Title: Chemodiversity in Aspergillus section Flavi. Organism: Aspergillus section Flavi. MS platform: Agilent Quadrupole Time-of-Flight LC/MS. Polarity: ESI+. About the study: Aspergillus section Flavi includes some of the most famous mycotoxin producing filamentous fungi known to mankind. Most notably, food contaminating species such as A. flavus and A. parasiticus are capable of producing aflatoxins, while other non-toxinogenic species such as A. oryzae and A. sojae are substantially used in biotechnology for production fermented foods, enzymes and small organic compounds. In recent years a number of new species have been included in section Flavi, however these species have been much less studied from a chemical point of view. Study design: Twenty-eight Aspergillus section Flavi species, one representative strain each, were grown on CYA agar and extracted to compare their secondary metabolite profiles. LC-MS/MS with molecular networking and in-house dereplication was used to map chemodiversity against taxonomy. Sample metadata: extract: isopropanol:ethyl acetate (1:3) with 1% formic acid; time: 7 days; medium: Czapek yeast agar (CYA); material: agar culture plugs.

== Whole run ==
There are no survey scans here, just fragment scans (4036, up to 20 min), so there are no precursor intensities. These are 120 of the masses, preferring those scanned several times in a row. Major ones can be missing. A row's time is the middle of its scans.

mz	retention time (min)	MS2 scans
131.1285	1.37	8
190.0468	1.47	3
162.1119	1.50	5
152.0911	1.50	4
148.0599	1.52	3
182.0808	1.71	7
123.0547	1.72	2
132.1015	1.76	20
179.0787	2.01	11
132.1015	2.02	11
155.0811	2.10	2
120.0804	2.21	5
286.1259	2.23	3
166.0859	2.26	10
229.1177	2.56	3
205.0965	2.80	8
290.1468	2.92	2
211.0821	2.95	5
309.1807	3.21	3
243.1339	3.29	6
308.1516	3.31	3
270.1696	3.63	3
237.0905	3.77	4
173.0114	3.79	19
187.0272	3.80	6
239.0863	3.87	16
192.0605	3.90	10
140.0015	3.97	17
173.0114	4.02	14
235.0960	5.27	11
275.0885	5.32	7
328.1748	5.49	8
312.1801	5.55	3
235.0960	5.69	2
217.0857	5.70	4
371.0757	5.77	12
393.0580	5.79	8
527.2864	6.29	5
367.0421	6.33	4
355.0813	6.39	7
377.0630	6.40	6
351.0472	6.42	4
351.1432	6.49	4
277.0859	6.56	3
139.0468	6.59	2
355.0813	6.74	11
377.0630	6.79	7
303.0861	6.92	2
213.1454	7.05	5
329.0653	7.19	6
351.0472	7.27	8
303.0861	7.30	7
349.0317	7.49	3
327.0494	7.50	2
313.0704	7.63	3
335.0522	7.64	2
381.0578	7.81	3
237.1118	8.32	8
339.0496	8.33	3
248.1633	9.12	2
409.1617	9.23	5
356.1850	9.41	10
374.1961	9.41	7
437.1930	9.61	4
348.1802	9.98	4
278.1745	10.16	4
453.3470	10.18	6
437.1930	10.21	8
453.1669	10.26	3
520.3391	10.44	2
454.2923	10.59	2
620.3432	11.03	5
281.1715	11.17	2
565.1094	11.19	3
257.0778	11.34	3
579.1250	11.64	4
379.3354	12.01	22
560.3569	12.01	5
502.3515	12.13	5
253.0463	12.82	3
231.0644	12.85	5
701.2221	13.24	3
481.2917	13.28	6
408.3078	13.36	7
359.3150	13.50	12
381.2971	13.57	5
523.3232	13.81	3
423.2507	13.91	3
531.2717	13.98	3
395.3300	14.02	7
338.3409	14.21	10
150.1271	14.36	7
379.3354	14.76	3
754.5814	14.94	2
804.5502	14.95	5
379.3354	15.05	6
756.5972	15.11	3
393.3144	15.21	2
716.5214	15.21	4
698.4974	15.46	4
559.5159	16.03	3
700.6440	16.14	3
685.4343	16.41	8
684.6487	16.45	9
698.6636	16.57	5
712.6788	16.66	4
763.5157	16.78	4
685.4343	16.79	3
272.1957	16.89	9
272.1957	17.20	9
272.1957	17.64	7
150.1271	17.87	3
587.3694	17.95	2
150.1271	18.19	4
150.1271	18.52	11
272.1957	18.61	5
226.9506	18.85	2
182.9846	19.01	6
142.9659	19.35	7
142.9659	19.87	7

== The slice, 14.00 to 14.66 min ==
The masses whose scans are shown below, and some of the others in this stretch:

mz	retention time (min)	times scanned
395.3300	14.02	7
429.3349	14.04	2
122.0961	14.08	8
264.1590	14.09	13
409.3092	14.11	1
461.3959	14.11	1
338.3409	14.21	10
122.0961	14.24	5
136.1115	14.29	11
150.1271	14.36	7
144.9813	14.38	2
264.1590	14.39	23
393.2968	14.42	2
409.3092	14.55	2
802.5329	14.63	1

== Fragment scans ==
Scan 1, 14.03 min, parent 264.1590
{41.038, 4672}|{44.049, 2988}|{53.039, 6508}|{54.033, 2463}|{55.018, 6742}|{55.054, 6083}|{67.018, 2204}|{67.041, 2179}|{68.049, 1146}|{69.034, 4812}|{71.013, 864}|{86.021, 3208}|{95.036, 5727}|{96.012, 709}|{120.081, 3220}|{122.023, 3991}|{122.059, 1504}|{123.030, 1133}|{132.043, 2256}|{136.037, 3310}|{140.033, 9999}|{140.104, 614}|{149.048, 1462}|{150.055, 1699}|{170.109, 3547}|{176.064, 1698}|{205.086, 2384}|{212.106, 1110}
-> [M+H]+ of C15H21NO3; best candidate, uncertain: Pyridoxatin, C=CC1CC(C)CC(C)C1c1c(O)ccn(O)c1=O. Confidence 0.67.
Annotated peaks:
  212.106 = C14H14NO+
  205.086 = C12H13O3+ (C3H9N lost)
  170.109 = C13H14+•
  150.055 = C8H8NO2+
  149.048 = C8H7NO2+•
  140.033 = C6H6NO3+
  122.023 = C6H4NO2+
  120.081 = C8H10N+
  95.036 = C5H5NO+•
  71.013 = C3H3O2+
  69.034 = C4H5O+
  68.049 = C4H6N+
  67.018 = C4H3O+
  55.054 = C4H7+
  55.018 = C3H3O+
  54.033 = C3H4N+
  53.039 = C4H5+
  44.049 = C2H6N+
  41.038 = C3H5+
Possible structures for C15H21NO3 [M+H]+ (probability):
  Pyridoxatin, C=CC1CC(C)CC(C)C1c1c(O)ccn(O)c1=O, p=0.67
  CC1CCC2C(C1)c1c(ccn(O)c1=O)OC2(C)C, p=0.04
  something else, p=0.29

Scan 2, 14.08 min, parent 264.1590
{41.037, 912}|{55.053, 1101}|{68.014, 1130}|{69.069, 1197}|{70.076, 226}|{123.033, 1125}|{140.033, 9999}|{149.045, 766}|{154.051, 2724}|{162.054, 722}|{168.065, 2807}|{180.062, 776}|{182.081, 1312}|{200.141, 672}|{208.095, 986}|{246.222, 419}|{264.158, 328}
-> C15H22NO3+; most likely C15H21NO3 as [M+H]+. No structure assigned. This scan alone may not settle the call. Confidence 0.90.
Annotated peaks:
  264.158 = C15H22NO3+ (precursor)
  182.081 = C9H12NO3+ (C6H10 lost)
  168.065 = C8H10NO3+ (C7H12 lost)
  162.054 = C9H8NO2+
  154.051 = C7H8NO3+
  140.033 = C6H6NO3+
  55.053 = C4H7+
Possible structures for C15H21NO3 [M+H]+ (probability):
  Pyridoxatin, C=CC1CC(C)CC(C)C1c1c(O)ccn(O)c1=O, p=0.39
  C=C(C)C1CCC(C)CC1c1c(O)ccn(O)c1=O, p=0.05
  CC1CCC2C(C1)c1c(ccn(O)c1=O)OC2(C)C, p=0.05
  something else, p=0.51

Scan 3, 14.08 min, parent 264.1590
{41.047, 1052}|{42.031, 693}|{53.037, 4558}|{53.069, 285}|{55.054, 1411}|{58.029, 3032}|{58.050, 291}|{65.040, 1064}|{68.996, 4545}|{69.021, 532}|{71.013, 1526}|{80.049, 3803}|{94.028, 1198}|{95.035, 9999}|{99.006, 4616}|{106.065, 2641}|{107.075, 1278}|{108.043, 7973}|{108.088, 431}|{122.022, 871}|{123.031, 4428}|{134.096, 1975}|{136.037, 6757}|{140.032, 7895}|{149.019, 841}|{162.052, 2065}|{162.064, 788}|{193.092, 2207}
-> C15H22NO3+; most likely C15H21NO3 as [M+H]+. No structure assigned.

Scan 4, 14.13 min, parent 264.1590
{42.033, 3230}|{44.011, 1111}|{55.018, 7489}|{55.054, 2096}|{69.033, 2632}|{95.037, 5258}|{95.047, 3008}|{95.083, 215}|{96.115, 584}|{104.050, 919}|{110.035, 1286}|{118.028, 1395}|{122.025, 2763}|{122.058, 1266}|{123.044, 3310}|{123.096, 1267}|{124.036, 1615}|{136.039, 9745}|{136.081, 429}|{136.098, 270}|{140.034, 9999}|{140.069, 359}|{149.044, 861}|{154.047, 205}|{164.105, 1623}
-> C15H22NO3+; most likely C15H21NO3 as [M+H]+. No structure assigned. Confidence 0.78.
Annotated peaks:
  140.034 = C6H6NO3+
  136.039 = C7H6NO2+
  123.044 = C7H7O2+
  118.028 = C7H4NO+
  95.037 = C5H5NO+•
  69.033 = C4H5O+
  55.054 = C4H7+
  55.018 = C3H3O+
  42.033 = C2H4N+
Possible structures for C15H21NO3 [M+H]+ (probability):
  Pyridoxatin, C=CC1CC(C)CC(C)C1c1c(O)ccn(O)c1=O, p=0.22
  N-(Heptan-4-yl)benzo[d][1,3]dioxole-5-carboxamide, CCCC(CCC)NC(=O)c1ccc2c(c1)OCO2, p=0.04
  something else, p=0.74

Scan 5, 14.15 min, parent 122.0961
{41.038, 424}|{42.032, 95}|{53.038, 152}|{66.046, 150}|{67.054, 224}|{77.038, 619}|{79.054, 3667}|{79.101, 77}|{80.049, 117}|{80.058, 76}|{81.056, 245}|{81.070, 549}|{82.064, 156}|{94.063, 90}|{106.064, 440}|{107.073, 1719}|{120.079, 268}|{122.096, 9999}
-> C8H12N+; most likely C8H11N as [M+H]+. No structure assigned. Confidence 0.97. Class: Pyridines and derivatives.
Annotated peaks:
  122.096 = C8H12N+ (precursor)
  107.073 = C7H9N+•
  106.064 = C7H8N+ (CH4 lost)
  81.070 = C6H9+ (C2H3N lost)
  79.054 = C6H7+ (C2H5N lost)
  77.038 = C6H5+ (C2H7N lost)
  67.054 = C5H7+ (C3H5N lost)
  53.038 = C4H5+ (C4H7N lost)
  41.038 = C3H5+ (C5H7N lost)
Possible structures for C8H11N [M+H]+ (probability):
  2,4,6-Trimethylpyridine, Cc1cc(C)nc(C)c1, p=0.48
  2,3,6-trimethylpyridine, Cc1ccc(C)c(C)n1, p=0.06
  something else, p=0.46

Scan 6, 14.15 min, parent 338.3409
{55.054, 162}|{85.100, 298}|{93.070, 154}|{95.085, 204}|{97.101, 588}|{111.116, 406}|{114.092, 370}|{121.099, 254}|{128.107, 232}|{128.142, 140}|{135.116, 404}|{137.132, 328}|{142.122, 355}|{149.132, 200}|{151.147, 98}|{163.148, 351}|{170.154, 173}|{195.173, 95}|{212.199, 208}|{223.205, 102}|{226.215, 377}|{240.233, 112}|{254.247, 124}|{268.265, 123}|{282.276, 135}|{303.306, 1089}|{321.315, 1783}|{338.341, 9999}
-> C22H44NO+; most likely C22H43NO as [M+H]+. No structure assigned. Confidence 0.96. Class: Fatty Acyls.
Annotated peaks:
  338.341 = C22H44NO+ (precursor)
  321.315 = C22H41O+ (NH3 lost)
  303.306 = C22H39+ (H2O + NH3 lost)
  254.247 = C16H32NO+ (C6H12 lost)
  240.233 = C15H30NO+ (C7H14 lost)
  223.205 = C15H27O+
  195.173 = C13H23O+
  170.154 = C10H20NO+
  163.148 = C12H19+
  149.132 = C11H17+
  142.122 = C8H16NO+
  137.132 = C10H17+
  135.116 = C10H15+
  128.107 = C7H14NO+
  114.092 = C6H12NO+
  97.101 = C7H13+
  95.085 = C7H11+
  93.070 = C7H9+
  85.100 = C6H13+
  55.054 = C4H7+

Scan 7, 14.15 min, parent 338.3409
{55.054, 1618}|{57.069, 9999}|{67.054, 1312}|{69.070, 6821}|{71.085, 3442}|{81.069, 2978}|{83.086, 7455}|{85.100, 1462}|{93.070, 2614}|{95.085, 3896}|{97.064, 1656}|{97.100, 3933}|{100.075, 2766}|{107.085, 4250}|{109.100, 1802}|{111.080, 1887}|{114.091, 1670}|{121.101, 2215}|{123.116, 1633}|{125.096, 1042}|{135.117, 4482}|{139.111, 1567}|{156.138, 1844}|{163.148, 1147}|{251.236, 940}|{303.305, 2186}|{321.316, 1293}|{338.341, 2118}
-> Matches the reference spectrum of FA 22:1 amide: C22H43NO, ion [M+H]+. Class: fatty acid amide.
Annotated peaks:
  338.341 = C22H44NO+ (precursor)
  321.316 = C22H41O+ (NH3 lost)
  303.305 = C22H39+ (H2O + NH3 lost)
  163.148 = C12H19+
  156.138 = C9H18NO+
  139.111 = C9H15O+
  135.117 = C10H15+
  125.096 = C8H13O+
  123.116 = C9H15+
  121.101 = C9H13+
  114.091 = C6H12NO+
  111.080 = C7H11O+
  107.085 = C8H11+
  100.075 = C5H10NO+
  97.100 = C7H13+
  97.064 = C6H9O+
  95.085 = C7H11+
  93.070 = C7H9+
  85.100 = C6H13+
  83.086 = C6H11+
  81.069 = C6H9+
  71.085 = C5H11+
  69.070 = C5H9+
  67.054 = C5H7+
  57.069 = C4H9+
  55.054 = C4H7+

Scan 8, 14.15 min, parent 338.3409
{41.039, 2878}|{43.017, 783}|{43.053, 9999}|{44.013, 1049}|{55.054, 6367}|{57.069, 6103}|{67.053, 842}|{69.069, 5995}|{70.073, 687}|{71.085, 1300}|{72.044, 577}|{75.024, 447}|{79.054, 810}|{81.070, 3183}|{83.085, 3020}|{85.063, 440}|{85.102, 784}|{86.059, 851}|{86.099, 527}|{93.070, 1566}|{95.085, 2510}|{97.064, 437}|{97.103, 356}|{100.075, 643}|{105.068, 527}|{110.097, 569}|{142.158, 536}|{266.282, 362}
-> C22H44NO+; most likely C22H43NO as [M+H]+. No structure assigned. Confidence 0.92. Class: Fatty Acyls.
Annotated peaks:
  110.097 = C7H12N+
  100.075 = C5H10NO+
  95.085 = C7H11+
  93.070 = C7H9+
  85.102 = C6H13+
  83.085 = C6H11+
  81.070 = C6H9+
  79.054 = C6H7+
  72.044 = C3H6NO+
  71.085 = C5H11+
  69.069 = C5H9+
  67.053 = C5H7+
  57.069 = C4H9+
  55.054 = C4H7+
  44.013 = CH2NO+
  43.053 = C3H7+
  43.017 = C2H3O+
  41.039 = C3H5+

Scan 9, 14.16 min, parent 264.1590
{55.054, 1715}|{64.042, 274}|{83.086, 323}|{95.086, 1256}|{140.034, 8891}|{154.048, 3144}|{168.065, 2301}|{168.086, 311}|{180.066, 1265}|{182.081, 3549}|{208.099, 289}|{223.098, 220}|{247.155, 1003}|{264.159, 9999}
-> C15H22NO3+; most likely C15H21NO3 as [M+H]+. No structure assigned. Confidence 0.95.
Annotated peaks:
  264.159 = C15H22NO3+ (precursor)
  182.081 = C9H12NO3+ (C6H10 lost)
  180.066 = C9H10NO3+ (C6H12 lost)
  168.065 = C8H10NO3+ (C7H12 lost)
  140.034 = C6H6NO3+
  95.086 = C7H11+
  55.054 = C4H7+
Possible structures for C15H21NO3 [M+H]+ (probability):
  Pyridoxatin, C=CC1CC(C)CC(C)C1c1c(O)ccn(O)c1=O, p=0.38
  CC1CCC2C(C1)c1c(ccn(O)c1=O)OC2(C)C, p=0.11
  C=C(C)C1CCC(C)CC1c1c(O)ccn(O)c1=O, p=0.07
  CC1CC(C)C2c3c(ccn(O)c3=O)OC(C)C2C1 (in silico), p=0.05
  something else, p=0.39

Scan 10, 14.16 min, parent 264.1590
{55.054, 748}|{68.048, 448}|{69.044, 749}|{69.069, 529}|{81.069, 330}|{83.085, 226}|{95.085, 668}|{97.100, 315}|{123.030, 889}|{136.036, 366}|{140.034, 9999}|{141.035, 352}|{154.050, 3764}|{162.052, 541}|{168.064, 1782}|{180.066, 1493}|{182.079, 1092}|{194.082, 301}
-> C15H22NO3+; most likely C15H21NO3 as [M+H]+. No structure assigned. Confidence 0.95.
Annotated peaks:
  180.066 = C9H10NO3+ (C6H12 lost)
  154.050 = C7H8NO3+
  140.034 = C6H6NO3+
  95.085 = C7H11+
  55.054 = C4H7+
Possible structures for C15H21NO3 [M+H]+ (probability):
  Pyridoxatin, C=CC1CC(C)CC(C)C1c1c(O)ccn(O)c1=O, p=0.38
  CC1CCC2C(C1)c1c(ccn(O)c1=O)OC2(C)C, p=0.11
  C=C(C)C1CCC(C)CC1c1c(O)ccn(O)c1=O, p=0.07
  CC1CC(C)C2c3c(ccn(O)c3=O)OC(C)C2C1 (in silico), p=0.05
  something else, p=0.39

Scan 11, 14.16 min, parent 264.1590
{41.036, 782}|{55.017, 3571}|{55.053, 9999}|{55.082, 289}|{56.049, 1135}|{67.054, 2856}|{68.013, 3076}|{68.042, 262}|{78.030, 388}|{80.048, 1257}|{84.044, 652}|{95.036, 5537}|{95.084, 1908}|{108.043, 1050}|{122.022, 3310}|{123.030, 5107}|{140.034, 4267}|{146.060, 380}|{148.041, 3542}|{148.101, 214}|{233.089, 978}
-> C15H22NO3+; most likely C15H21NO3 as [M+H]+. No structure assigned. This scan alone may not settle the call. Confidence 0.75.
Annotated peaks:
  140.034 = C6H6NO3+
  95.036 = C5H5NO+•
  84.044 = C4H6NO+
  80.048 = C5H6N+
  68.013 = C3H2NO+
  67.054 = C5H7+
  56.049 = C3H6N+
  55.053 = C4H7+
Possible structures for C15H21NO3 [M+H]+ (probability):
  Pyridoxatin, C=CC1CC(C)CC(C)C1c1c(O)ccn(O)c1=O, p=0.18
  something else, p=0.82

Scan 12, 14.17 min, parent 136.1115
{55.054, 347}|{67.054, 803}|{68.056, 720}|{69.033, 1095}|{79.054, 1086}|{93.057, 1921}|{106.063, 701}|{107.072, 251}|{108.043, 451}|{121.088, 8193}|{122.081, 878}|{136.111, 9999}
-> Composition C9H14N+; not identified further. Confidence 1.00.
Annotated peaks:
  136.111 = C9H14N+ (precursor)
  121.088 = C8H11N+•
  93.057 = C6H7N+•
  79.054 = C6H7+ (C3H7N lost)
  67.054 = C5H7+ (C4H7N lost)
  55.054 = C4H7+ (C5H7N lost)

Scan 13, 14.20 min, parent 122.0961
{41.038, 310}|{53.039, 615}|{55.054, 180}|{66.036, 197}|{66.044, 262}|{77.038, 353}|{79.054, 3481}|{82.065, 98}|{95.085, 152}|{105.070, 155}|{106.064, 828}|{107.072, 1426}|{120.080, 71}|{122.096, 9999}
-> C8H12N+; most likely C8H11N as [M+H]+. No structure assigned. Confidence 0.97. Class: Pyridines and derivatives.
Annotated peaks:
  122.096 = C8H12N+ (precursor)
  107.072 = C7H9N+•
  106.064 = C7H8N+ (CH4 lost)
  105.070 = C8H9+ (NH3 lost)
  95.085 = C7H11+ (HCN lost)
  79.054 = C6H7+ (C2H5N lost)
  77.038 = C6H5+ (C2H7N lost)
  55.054 = C4H7+ (C4H5N lost)
  53.039 = C4H5+ (C4H7N lost)
Possible structures for C8H11N [M+H]+ (probability):
  2,4,6-Trimethylpyridine, Cc1cc(C)nc(C)c1, p=0.48
  2,3,6-trimethylpyridine, Cc1ccc(C)c(C)n1, p=0.06
  something else, p=0.46

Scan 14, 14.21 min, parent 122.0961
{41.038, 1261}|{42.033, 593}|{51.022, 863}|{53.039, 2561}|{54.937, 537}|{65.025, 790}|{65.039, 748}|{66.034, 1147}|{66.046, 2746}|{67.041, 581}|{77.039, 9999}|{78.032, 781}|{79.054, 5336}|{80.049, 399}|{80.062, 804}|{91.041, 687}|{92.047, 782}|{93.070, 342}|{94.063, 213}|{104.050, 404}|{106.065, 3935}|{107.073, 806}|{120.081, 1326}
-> C8H12N+; most likely C8H11N as [M+H]+. No structure assigned. Confidence 0.99. Class: Pyridines and derivatives.
Annotated peaks:
  106.065 = C7H8N+ (CH4 lost)
  79.054 = C6H7+ (C2H5N lost)
  77.039 = C6H5+ (C2H7N lost)
  66.034 = C4H4N+ (C4H8 lost)
  65.039 = C5H5+ (C3H7N lost)
  53.039 = C4H5+ (C4H7N lost)
  42.033 = C2H4N+ (C6H8 lost)
  41.038 = C3H5+ (C5H7N lost)
Possible structures for C8H11N [M+H]+ (probability):
  2,4,6-Trimethylpyridine, Cc1cc(C)nc(C)c1, p=0.28
  2,3,6-trimethylpyridine, Cc1ccc(C)c(C)n1, p=0.06
  2,3,5-Trimethylpyridine, Cc1cnc(C)c(C)c1, p=0.04
  something else, p=0.62

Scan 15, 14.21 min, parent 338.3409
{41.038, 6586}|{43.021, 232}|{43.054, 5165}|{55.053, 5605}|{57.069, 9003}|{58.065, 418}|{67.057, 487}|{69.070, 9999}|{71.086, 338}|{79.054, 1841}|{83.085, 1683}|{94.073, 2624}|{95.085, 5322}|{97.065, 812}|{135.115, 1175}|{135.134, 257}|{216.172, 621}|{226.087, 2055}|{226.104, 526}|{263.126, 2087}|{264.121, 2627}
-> Composition C22H44NO+; not identified further. Confidence 1.00. Class: Fatty Acyls.
Annotated peaks:
  97.065 = C6H9O+
  95.085 = C7H11+
  83.085 = C6H11+
  79.054 = C6H7+
  69.070 = C5H9+
  58.065 = C3H8N+
  57.069 = C4H9+
  55.053 = C4H7+
  43.054 = C3H7+
  41.038 = C3H5+

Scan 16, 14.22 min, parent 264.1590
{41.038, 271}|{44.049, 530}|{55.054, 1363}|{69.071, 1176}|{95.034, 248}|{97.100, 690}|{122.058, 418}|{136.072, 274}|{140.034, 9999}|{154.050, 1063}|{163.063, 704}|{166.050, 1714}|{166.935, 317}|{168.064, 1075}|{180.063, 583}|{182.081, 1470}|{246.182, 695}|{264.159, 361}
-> C15H22NO3+; most likely C15H21NO3 as [M+H]+. No structure assigned. Confidence 0.93.
Annotated peaks:
  264.159 = C15H22NO3+ (precursor)
  182.081 = C9H12NO3+ (C6H10 lost)
  166.050 = C8H8NO3+ (C7H14 lost)
  154.050 = C7H8NO3+
  140.034 = C6H6NO3+
  97.100 = C7H13+
  55.054 = C4H7+
  44.049 = C2H6N+
Possible structures for C15H21NO3 [M+H]+ (probability):
  Pyridoxatin, C=CC1CC(C)CC(C)C1c1c(O)ccn(O)c1=O, p=0.38
  CC1CCC2C(C1)c1c(ccn(O)c1=O)OC2(C)C, p=0.11
  C=C(C)C1CCC(C)CC1c1c(O)ccn(O)c1=O, p=0.07
  CC1CC(C)C2c3c(ccn(O)c3=O)OC(C)C2C1 (in silico), p=0.05
  something else, p=0.39

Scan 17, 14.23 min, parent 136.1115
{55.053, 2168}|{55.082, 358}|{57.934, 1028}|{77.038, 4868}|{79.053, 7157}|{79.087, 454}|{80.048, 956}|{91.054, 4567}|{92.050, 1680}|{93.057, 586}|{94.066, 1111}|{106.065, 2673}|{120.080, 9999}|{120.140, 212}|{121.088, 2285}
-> Composition C9H14N+; not identified further. Confidence 1.00.
Annotated peaks:
  121.088 = C8H11N+•
  120.080 = C8H10N+ (CH4 lost)
  106.065 = C7H8N+ (C2H6 lost)
  94.066 = C6H8N+ (C3H6 lost)
  92.050 = C6H6N+ (C3H8 lost)
  91.054 = C7H7+ (C2H7N lost)
  79.053 = C6H7+ (C3H7N lost)
  77.038 = C6H5+ (C3H9N lost)

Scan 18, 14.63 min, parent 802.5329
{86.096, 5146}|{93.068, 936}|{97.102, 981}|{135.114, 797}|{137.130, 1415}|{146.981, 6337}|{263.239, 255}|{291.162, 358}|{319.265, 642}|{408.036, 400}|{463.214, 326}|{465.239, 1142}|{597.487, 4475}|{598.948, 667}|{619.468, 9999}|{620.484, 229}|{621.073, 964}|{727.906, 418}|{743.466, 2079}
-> C44H78NNaO8P+; most likely C44H78NO8P as [M+Na]+. No structure assigned. Confidence 0.91. Class: Glycerophospholipids.
Annotated peaks:
  146.981 = C2H5NaO4P+
  97.102 = C7H13+
  86.096 = C5H12N+

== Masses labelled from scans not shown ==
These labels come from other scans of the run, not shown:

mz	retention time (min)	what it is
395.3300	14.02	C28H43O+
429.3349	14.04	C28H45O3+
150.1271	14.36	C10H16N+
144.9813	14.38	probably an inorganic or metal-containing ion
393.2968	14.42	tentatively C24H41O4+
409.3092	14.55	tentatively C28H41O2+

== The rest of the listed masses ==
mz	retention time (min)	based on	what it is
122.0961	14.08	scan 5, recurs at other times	probably C8H11N [M+H]+ (perhaps background, or a peak's tail)
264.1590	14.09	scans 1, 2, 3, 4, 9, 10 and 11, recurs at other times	tentatively Pyridoxatin, C15H21NO3 [M+H]+ (perhaps background, or a peak's tail)
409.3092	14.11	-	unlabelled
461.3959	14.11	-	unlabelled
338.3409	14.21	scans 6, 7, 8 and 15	putatively FA 22:1 amide, C22H43NO [M+H]+, usually a lab contaminant
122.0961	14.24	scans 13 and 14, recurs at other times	probably C8H11N [M+H]+ (perhaps background, or a peak's tail)
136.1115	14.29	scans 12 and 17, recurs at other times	C9H14N+ (perhaps background, or a peak's tail)
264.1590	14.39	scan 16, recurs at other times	probably C15H21NO3 [M+H]+ (perhaps background, or a peak's tail)
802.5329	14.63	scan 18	probably C44H78NO8P [M+Na]+